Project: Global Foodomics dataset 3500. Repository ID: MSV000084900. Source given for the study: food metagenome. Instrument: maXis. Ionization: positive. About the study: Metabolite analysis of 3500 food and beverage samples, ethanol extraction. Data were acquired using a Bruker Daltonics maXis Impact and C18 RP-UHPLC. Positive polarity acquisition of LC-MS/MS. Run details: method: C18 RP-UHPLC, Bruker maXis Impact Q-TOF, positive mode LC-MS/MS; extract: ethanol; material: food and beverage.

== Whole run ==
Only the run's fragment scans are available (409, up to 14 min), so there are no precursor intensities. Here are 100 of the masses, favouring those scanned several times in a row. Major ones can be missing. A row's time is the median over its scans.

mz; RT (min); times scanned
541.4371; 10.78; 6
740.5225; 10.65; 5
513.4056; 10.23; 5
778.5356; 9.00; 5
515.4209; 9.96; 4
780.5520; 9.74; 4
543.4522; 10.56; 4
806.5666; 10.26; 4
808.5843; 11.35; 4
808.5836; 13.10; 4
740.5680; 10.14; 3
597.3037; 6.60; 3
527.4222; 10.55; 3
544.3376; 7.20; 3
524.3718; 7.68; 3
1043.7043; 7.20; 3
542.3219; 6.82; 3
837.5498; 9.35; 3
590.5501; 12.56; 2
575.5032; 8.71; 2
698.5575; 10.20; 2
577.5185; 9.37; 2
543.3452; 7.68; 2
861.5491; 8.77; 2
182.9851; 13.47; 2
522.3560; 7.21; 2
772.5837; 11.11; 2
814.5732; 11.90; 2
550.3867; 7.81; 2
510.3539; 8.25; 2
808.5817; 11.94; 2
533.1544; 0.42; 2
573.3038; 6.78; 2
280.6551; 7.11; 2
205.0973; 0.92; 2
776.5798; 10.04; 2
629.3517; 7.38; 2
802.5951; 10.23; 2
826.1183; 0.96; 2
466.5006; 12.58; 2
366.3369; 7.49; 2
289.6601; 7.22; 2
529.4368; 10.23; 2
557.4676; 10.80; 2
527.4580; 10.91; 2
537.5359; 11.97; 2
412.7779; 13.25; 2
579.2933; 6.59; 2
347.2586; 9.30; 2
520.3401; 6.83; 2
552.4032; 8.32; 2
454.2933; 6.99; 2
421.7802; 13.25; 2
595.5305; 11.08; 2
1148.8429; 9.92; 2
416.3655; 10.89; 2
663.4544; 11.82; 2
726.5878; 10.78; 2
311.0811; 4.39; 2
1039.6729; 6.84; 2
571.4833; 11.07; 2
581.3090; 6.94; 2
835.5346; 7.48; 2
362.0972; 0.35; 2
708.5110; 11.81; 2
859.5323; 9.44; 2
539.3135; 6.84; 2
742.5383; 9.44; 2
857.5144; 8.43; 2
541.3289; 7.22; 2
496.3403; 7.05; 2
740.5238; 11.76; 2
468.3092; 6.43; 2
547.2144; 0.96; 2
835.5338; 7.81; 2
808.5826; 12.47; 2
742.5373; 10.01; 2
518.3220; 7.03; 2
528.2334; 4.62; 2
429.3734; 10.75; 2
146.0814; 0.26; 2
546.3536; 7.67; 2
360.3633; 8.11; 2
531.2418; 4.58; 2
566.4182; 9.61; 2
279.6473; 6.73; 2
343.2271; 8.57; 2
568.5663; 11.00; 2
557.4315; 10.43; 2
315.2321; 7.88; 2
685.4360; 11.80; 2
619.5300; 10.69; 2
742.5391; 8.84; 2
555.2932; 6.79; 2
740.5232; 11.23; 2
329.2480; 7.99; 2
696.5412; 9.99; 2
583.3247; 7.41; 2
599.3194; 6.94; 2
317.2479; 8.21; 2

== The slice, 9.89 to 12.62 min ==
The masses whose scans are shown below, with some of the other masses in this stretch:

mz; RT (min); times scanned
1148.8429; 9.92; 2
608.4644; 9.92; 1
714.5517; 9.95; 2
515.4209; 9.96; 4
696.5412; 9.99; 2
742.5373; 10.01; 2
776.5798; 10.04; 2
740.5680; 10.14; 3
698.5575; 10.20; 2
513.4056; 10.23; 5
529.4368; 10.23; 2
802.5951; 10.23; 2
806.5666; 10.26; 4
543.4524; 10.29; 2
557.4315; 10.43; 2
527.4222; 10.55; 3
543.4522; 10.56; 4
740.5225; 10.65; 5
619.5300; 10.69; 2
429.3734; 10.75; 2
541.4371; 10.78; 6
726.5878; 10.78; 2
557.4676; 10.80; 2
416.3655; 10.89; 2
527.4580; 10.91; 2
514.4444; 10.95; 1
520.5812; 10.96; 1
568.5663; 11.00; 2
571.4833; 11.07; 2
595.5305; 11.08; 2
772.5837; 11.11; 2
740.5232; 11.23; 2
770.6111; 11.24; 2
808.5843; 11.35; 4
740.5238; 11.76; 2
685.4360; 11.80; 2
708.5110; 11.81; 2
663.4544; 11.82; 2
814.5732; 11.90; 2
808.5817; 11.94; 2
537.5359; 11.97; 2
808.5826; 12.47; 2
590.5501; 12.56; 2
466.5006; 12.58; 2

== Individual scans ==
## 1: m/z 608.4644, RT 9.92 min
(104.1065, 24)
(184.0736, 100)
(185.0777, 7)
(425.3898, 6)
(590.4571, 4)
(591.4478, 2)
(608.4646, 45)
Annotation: [M+H]+ of LPC 24:0, C32H66NO7P (rule-based lipid annotation).
Fragment ions: 608.4646 precursor; 590.4571 C32H65NO6P+; 184.0736 C5H15NO4P+; 104.1065 C5H14NO+

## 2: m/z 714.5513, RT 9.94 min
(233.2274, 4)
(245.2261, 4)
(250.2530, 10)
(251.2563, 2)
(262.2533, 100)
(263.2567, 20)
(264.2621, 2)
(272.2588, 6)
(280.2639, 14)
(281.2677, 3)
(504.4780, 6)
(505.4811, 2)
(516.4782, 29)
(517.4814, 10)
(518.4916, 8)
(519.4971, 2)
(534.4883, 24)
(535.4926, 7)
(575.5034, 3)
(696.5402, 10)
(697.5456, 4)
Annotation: A weak lead: HexCer 34:2;O3, C40H75NO9, [M+H]+. Estimated probability 0.53.
Fragment ions: 696.5402 C40H74NO8+; 534.4883 C34H64NO3+; 516.4782 C34H62NO2+; 504.4780 C33H62NO2+; 280.2639 C18H34NO+; 272.2588 C16H34NO2+; 262.2533 C18H32N+; 250.2530 C17H32N+; 245.2261 C18H29+; 233.2274 C17H29+

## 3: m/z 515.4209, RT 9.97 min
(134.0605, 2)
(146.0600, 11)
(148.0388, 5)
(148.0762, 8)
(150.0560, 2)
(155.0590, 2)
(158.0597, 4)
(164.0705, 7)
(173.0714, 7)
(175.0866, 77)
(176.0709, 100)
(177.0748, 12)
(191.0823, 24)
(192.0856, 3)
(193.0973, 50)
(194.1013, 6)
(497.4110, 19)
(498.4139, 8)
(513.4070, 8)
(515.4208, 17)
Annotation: C32H55N2O3+; most likely C32H54N2O3 as [M+H]+. No structure assigned. Estimated probability 0.99. Class: Indoles and derivatives.
Structure candidates for C32H54N2O3 [M+H]+, most likely first: 0.09 CCCCCCCCCCCCCCCCCCCCCC(=O)NCCc1c[nH]c2ccc(O)c(O)c12 (in silico); 0.04 CCCCCCCCCCCCCCCCCCCCCC(=O)NCCc1c[nH]c2cc(O)c(O)cc12 (in silico); 0.03 CCCCCCCCCCCCCCCCCCCCCC(=O)NCCC1C(=O)Nc2ccc(O)cc21 (in silico); 0.03 CCCCCCCCCCCCCCCCCCCCCC(=O)NCCc1c[nH]c2c(O)cc(O)cc12 (in silico); 0.81 other
Fragment ions: 515.4208 precursor; 497.4110 C32H53N2O2+; 193.0973 C10H13N2O2+; 191.0823 C10H11N2O2+; 176.0709 C10H10NO2+; 175.0866 C10H11N2O+; 173.0714 C10H9N2O+; 164.0705 C9H10NO2+; 148.0762 C9H10NO+; 148.0388 C8H6NO2+; 146.0600 C9H8NO+

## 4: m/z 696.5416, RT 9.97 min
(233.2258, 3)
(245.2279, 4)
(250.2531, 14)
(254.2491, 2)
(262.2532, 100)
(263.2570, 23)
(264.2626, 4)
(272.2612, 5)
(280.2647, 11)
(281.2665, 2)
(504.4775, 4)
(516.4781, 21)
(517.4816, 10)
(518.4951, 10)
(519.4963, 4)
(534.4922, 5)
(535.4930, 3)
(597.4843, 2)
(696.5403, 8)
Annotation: Elutes with scan 2, and together they fit one molecule, C40H75NO9, as [M+H]+ there and [M+H-H2O]+ here. So this ion is probably C40H74NO8+.
Fragment ions: 696.5403 precursor; 518.4951 C34H64NO2+; 516.4781 C34H62NO2+; 504.4775 C33H62NO2+; 280.2647 C18H34NO+; 262.2532 C18H32N+; 250.2531 C17H32N+

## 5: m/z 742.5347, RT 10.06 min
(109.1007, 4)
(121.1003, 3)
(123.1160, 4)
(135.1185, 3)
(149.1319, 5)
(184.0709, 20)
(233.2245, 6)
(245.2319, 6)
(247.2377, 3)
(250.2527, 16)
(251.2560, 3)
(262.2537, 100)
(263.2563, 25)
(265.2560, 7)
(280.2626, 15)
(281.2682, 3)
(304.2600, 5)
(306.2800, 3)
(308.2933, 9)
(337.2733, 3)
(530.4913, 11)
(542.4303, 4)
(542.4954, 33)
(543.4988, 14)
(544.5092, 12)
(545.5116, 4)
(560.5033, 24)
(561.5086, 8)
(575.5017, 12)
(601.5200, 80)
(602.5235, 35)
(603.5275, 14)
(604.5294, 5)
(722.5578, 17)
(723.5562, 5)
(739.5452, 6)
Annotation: The ion is C41H77NO8P+. Estimated probability 0.92.
Fragment ions: 601.5200 C39H69O4+; 560.5033 C36H66NO3+; 544.5092 C36H66NO2+; 542.4954 C36H64NO2+; 262.2537 C18H32N+; 250.2527 C17H32N+; 149.1319 C11H17+

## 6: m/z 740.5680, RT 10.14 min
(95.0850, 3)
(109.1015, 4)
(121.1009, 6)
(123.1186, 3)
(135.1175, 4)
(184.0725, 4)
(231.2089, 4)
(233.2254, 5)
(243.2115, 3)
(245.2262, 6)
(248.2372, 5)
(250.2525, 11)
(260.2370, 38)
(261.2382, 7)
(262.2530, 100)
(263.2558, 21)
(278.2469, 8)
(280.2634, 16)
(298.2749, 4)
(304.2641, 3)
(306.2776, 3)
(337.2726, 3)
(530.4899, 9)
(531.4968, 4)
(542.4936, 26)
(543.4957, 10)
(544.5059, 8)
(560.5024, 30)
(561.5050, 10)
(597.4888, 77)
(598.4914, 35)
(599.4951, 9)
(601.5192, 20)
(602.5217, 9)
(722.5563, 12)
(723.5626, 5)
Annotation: C42H78NO9+; most likely C42H77NO9 as [M+H]+. No structure assigned. Estimated probability 0.98.
Fragment ions: 722.5563 C42H76NO8+; 601.5192 C39H69O4+; 597.4888 C39H65O4+; 542.4936 C36H64NO2+; 280.2634 C18H34NO+; 262.2530 C18H32N+; 260.2370 C18H30N+; 248.2372 C17H30N+; 245.2262 C18H29+; 135.1175 C10H15+; 121.1009 C9H13+

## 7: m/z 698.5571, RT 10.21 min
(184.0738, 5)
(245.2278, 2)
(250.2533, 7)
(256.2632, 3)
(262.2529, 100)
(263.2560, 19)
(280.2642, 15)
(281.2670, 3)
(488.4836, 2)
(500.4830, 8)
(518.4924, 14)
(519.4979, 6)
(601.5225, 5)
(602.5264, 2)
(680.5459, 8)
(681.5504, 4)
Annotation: C40H76NO8+; most likely C40H75NO8 as [M+H]+. No structure assigned. Estimated probability 0.99. Class: Sphingolipids.
Fragment ions: 680.5459 C40H74NO7+; 601.5225 C39H69O4+; 500.4830 C34H62NO+; 280.2642 C18H34NO+; 262.2529 C18H32N+; 250.2533 C17H32N+

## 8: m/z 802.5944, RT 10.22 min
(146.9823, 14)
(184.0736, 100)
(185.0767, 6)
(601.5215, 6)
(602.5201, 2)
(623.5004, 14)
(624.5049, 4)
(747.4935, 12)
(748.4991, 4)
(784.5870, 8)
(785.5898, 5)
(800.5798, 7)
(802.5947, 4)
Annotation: C44H85NO9P+; most likely C44H84NO9P as [M+H]+. No structure assigned. Estimated probability 0.89.
Fragment ions: 802.5947 precursor; 784.5870 C44H83NO8P+; 623.5004 C34H72O7P+; 601.5215 C39H69O4+; 184.0736 C5H15NO4P+

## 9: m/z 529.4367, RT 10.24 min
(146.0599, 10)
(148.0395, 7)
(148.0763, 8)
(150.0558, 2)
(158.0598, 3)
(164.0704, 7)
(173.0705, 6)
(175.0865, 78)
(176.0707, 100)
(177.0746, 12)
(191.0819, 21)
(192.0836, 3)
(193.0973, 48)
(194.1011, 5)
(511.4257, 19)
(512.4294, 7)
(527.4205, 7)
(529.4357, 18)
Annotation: C33H57N2O3+; most likely C33H56N2O3 as [M+H]+. No structure assigned. Estimated probability 0.91.
Fragment ions: 529.4357 precursor; 511.4257 C33H55N2O2+; 193.0973 C10H13N2O2+; 191.0819 C10H11N2O2+; 176.0707 C10H10NO2+; 175.0865 C10H11N2O+; 173.0705 C10H9N2O+; 164.0704 C9H10NO2+; 148.0763 C9H10NO+; 148.0395 C8H6NO2+; 146.0599 C9H8NO+

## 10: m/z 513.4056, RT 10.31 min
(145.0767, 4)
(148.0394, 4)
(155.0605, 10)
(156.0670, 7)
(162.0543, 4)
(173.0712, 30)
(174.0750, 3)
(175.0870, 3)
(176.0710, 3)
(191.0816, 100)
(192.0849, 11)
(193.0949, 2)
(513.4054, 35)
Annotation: C32H53N2O3+ fits the precursor's mass; [M+H]+ of C32H52N2O3. Structure not assigned.
Fragment ions: 513.4054 precursor; 191.0816 C10H11N2O2+; 173.0712 C10H9N2O+; 155.0605 C10H7N2+

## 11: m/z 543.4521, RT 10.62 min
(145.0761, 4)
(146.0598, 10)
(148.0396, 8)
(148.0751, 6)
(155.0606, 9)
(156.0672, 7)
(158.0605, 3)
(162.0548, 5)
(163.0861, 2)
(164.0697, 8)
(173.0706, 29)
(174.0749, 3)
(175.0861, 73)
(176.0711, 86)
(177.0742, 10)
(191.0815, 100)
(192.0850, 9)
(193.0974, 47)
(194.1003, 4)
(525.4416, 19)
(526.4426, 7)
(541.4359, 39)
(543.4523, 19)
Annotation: C34H59N2O3+; most likely C34H58N2O3 as [M+H]+. No structure assigned. Estimated probability 0.93. Class: Indoles and derivatives.
Structure candidates for C34H58N2O3 [M+H]+, most likely first: 0.27 n-lignoceroyl-4,5-dihydroxytryptamine, CCCCCCCCCCCCCCCCCCCCCCCC(=O)NCCc1c[nH]c2ccc(O)c(O)c12; 0.06 CCCCCCCCCCCCCCCCCCCCCCCC(=O)NCCc1c[nH]c2cc(O)c(O)cc12 (in silico); 0.04 CCCCCCCCCCCCCCCCCCCCCCCC(=O)NCCc1c[nH]c2c(O)cc(O)cc12 (in silico); 0.04 N-[2-(4,5-dihydroxy-1H-indol-2-yl)ethyl]tetracosanamide, CCCCCCCCCCCCCCCCCCCCCCCC(=O)NCCc1cc2c(O)c(O)ccc2[nH]1; 0.59 other
Fragment ions: 543.4523 precursor; 525.4416 C34H57N2O2+; 193.0974 C10H13N2O2+; 191.0815 C10H11N2O2+; 176.0711 C10H10NO2+; 175.0861 C10H11N2O+; 173.0706 C10H9N2O+; 162.0548 C9H8NO2+; 155.0606 C10H7N2+; 148.0751 C9H10NO+; 148.0396 C8H6NO2+; 146.0598 C9H8NO+

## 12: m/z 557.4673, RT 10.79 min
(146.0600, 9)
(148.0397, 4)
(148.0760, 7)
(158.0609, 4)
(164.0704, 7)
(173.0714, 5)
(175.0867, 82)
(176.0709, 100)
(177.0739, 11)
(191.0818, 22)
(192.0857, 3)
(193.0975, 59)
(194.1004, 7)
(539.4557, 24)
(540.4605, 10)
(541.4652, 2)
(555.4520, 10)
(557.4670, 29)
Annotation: C35H61N2O3+; most likely C35H60N2O3 as [M+H]+. No structure assigned. Estimated probability 0.99. Class: Indoles and derivatives.
Structure candidates for C35H60N2O3 [M+H]+, most likely first: 0.21 n-pentacosanoyl-4,5-dihydroxytryptamine, CCCCCCCCCCCCCCCCCCCCCCCCC(=O)NCCc1c[nH]c2ccc(O)c(O)c12; 0.04 CCCCCCCCCCCCCCCCCCCCCCCCC(=O)NCCc1c[nH]c2cc(O)c(O)cc12 (in silico); 0.03 N-[2-(4,5-dihydroxy-1H-indol-2-yl)ethyl]pentacosanamide, CCCCCCCCCCCCCCCCCCCCCCCCC(=O)NCCc1cc2c(O)c(O)ccc2[nH]1; 0.72 other
Fragment ions: 557.4670 precursor; 193.0975 C10H13N2O2+; 191.0818 C10H11N2O2+; 176.0709 C10H10NO2+; 175.0867 C10H11N2O+; 173.0714 C10H9N2O+; 164.0704 C9H10NO2+; 148.0760 C9H10NO+; 148.0397 C8H6NO2+; 146.0600 C9H8NO+

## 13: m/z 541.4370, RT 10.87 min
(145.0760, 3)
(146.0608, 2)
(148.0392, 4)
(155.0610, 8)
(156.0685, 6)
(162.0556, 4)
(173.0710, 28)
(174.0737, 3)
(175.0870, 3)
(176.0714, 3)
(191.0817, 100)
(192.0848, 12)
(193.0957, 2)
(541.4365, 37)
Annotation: Formula C34H56N2O3 ([M+H]+), rings plus double bonds: 8. No structure assigned.
Fragment ions: 541.4365 precursor; 191.0817 C10H11N2O2+; 173.0710 C10H9N2O+; 155.0610 C10H7N2+

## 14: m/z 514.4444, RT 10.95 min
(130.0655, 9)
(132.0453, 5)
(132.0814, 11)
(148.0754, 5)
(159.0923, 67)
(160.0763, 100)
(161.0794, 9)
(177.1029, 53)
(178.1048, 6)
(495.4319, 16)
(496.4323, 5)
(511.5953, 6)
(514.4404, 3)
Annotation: [M+H]+ of C33H56N2O2; a weak lead is N-[2-(5-hydroxy-1H-indol-3-yl)ethyl]tricosanamide, CCCCCCCCCCCCCCCCCCCCCCC(=O)NCCc1c[nH]c2ccc(O)cc12 or something close to it. Estimated probability 0.63. Class: Indoles and derivatives. What was isolated is the M+1 isotope of that ion.

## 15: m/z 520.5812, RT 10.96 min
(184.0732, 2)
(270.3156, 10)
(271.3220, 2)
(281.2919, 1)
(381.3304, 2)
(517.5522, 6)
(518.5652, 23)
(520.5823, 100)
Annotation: Tentative composition C36H74N+.

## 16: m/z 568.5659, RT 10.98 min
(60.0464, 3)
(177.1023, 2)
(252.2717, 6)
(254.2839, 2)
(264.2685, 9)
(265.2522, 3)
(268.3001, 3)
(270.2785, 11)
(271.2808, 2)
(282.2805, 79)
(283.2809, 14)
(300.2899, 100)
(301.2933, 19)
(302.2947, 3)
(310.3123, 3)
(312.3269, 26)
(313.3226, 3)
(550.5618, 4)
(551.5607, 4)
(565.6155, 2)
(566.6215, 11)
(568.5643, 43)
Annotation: The ion is C36H74NO3+. Estimated probability 0.92.
Fragment ions: 568.5643 precursor; 312.3269 C20H42NO+; 300.2899 C18H38NO2+; 282.2805 C18H36NO+; 264.2685 C18H34N+

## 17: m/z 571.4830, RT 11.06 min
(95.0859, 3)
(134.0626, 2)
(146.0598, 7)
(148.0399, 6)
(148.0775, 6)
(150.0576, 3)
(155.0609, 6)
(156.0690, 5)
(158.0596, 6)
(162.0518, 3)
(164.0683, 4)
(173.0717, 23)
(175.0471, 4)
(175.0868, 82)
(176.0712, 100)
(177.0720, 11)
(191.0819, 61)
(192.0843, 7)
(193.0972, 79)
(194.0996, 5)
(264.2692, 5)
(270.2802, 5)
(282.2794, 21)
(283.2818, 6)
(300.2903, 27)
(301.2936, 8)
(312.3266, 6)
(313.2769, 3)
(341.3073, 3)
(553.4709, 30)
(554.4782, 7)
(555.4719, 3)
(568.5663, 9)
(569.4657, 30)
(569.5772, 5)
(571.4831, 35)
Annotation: C36H63N2O3+; most likely C36H62N2O3 as [M+H]+. No structure assigned. Estimated probability 0.81.
Structure candidates for C36H62N2O3 [M+H]+, most likely first: 0.11 CCCCCCCCCCCCCCCCCCCCCCCCCC(=O)NCCc1c[nH]c2ccc(O)c(O)c12 (in silico); 0.08 CCCCCCCCCCCCCCCCCCCCCCCCCC(=O)NCCc1c[nH]c2cc(O)c(O)cc12 (in silico); 0.03 CCCCCCCCCCCCCCCCCCCCCCCCCC(=O)NCCc1c[nH]c2c(O)cc(O)cc12 (in silico); 0.78 other
Fragment ions: 571.4831 precursor; 312.3266 C20H42NO+; 300.2903 C18H38NO2+; 282.2794 C18H36NO+; 270.2802 C17H36NO+; 264.2692 C18H34N+; 193.0972 C10H13N2O2+; 191.0819 C10H11N2O2+; 176.0712 C10H10NO2+; 175.0868 C10H11N2O+; 173.0717 C10H9N2O+; 158.0596 C10H8NO+; 155.0609 C10H7N2+; 148.0399 C8H6NO2+; 146.0598 C9H8NO+

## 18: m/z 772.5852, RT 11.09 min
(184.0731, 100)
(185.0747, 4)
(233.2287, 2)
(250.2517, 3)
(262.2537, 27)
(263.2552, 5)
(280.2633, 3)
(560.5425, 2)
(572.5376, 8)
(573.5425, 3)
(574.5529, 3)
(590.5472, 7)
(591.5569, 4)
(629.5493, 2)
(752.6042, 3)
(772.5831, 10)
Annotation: The ion is C43H83NO8P+. Estimated probability 1.00.
Fragment ions: 772.5831 precursor; 262.2537 C18H32N+; 184.0731 C5H15NO4P+

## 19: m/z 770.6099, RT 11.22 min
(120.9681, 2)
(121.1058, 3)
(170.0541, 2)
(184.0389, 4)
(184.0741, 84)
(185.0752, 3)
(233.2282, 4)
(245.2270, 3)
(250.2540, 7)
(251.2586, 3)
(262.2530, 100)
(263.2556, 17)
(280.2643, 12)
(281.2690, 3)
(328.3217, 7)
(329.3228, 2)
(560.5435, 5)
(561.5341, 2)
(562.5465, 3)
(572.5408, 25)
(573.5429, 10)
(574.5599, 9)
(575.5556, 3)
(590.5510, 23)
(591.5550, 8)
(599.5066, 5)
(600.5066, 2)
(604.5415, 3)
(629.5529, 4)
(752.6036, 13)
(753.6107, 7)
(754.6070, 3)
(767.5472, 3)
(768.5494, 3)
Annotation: Lipid: PC O-36:3 (C44H84NO7P, [M+H]+). Sum composition; the individual chains are not resolved.
Fragment ions: 590.5510 C38H72NO3+; 572.5408 C38H70NO2+; 560.5435 C37H70NO2+; 328.3217 C20H42NO2+; 280.2643 C18H34NO+; 262.2530 C18H32N+; 250.2540 C17H32N+; 184.0741 C5H15NO4P+

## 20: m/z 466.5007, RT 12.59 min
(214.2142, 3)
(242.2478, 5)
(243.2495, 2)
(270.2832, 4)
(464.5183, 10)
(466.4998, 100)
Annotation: Tentative composition C31H64NO+. This scan alone may not settle the call.

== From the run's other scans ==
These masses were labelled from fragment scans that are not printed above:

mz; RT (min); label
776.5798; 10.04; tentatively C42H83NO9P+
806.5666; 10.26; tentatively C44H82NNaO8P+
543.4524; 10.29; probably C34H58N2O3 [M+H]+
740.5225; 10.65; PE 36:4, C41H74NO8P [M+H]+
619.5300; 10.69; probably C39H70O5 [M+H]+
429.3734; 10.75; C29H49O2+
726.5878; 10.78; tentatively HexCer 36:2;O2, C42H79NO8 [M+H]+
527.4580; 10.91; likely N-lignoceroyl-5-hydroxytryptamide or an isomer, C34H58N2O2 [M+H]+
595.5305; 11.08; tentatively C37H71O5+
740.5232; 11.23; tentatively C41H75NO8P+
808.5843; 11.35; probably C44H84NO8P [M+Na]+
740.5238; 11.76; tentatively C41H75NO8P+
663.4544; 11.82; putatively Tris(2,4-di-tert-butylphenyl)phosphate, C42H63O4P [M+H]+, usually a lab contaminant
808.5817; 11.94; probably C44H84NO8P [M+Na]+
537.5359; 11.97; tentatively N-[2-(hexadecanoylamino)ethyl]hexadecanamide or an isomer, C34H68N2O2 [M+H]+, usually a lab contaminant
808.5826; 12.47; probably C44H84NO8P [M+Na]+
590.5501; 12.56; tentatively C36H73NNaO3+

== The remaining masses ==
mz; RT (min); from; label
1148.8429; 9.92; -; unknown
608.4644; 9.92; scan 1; LPC 24:0, C32H66NO7P [M+H]+
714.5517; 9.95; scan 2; tentatively HexCer 34:2;O3, C40H75NO9 [M+H]+
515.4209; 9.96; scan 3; probably C32H54N2O3 [M+H]+
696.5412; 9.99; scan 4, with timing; probably [M+H-H2O]+ of the molecule that gives 714.5517 (tentatively HexCer 34:2;O3)
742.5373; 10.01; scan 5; C41H77NO8P+
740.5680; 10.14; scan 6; probably C42H77NO9 [M+H]+
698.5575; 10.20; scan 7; probably C40H75NO8 [M+H]+
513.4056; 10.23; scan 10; probably C32H52N2O3 [M+H]+
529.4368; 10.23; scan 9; probably C33H56N2O3 [M+H]+
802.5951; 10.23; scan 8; probably C44H84NO9P [M+H]+
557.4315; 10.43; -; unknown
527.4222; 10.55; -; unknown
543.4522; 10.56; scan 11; probably C34H58N2O3 [M+H]+
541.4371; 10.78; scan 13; probably C34H56N2O3 [M+H]+
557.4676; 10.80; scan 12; probably C35H60N2O3 [M+H]+
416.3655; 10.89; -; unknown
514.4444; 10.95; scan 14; perhaps an isotope peak of C33H57N2O2+
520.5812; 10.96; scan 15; tentatively C36H74N+
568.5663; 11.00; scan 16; C36H74NO3+
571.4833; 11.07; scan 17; probably C36H62N2O3 [M+H]+
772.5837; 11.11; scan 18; C43H83NO8P+
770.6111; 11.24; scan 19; PC O-36:3, C44H84NO7P [M+H]+
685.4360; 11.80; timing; probably [M+Na]+ of the molecule that gives 663.4544 (putatively Tris(2,4-di-tert-butylphenyl)phosphate), usually a lab contaminant
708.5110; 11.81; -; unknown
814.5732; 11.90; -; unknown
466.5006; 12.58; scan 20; tentatively C31H64NO+

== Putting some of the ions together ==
- At 9.95 min, 2 masses probably come from one molecule, tentatively HexCer 34:2;O3 (C40H75NO9): 714.5517 [M+H]+ and 696.5412 [M+H-H2O]+.
- At 11.82 min, 2 masses probably come from one molecule, putatively Tris(2,4-di-tert-butylphenyl)phosphate (C42H63O4P), usually a lab contaminant: 663.4544 [M+H]+ and 685.4360 [M+Na]+.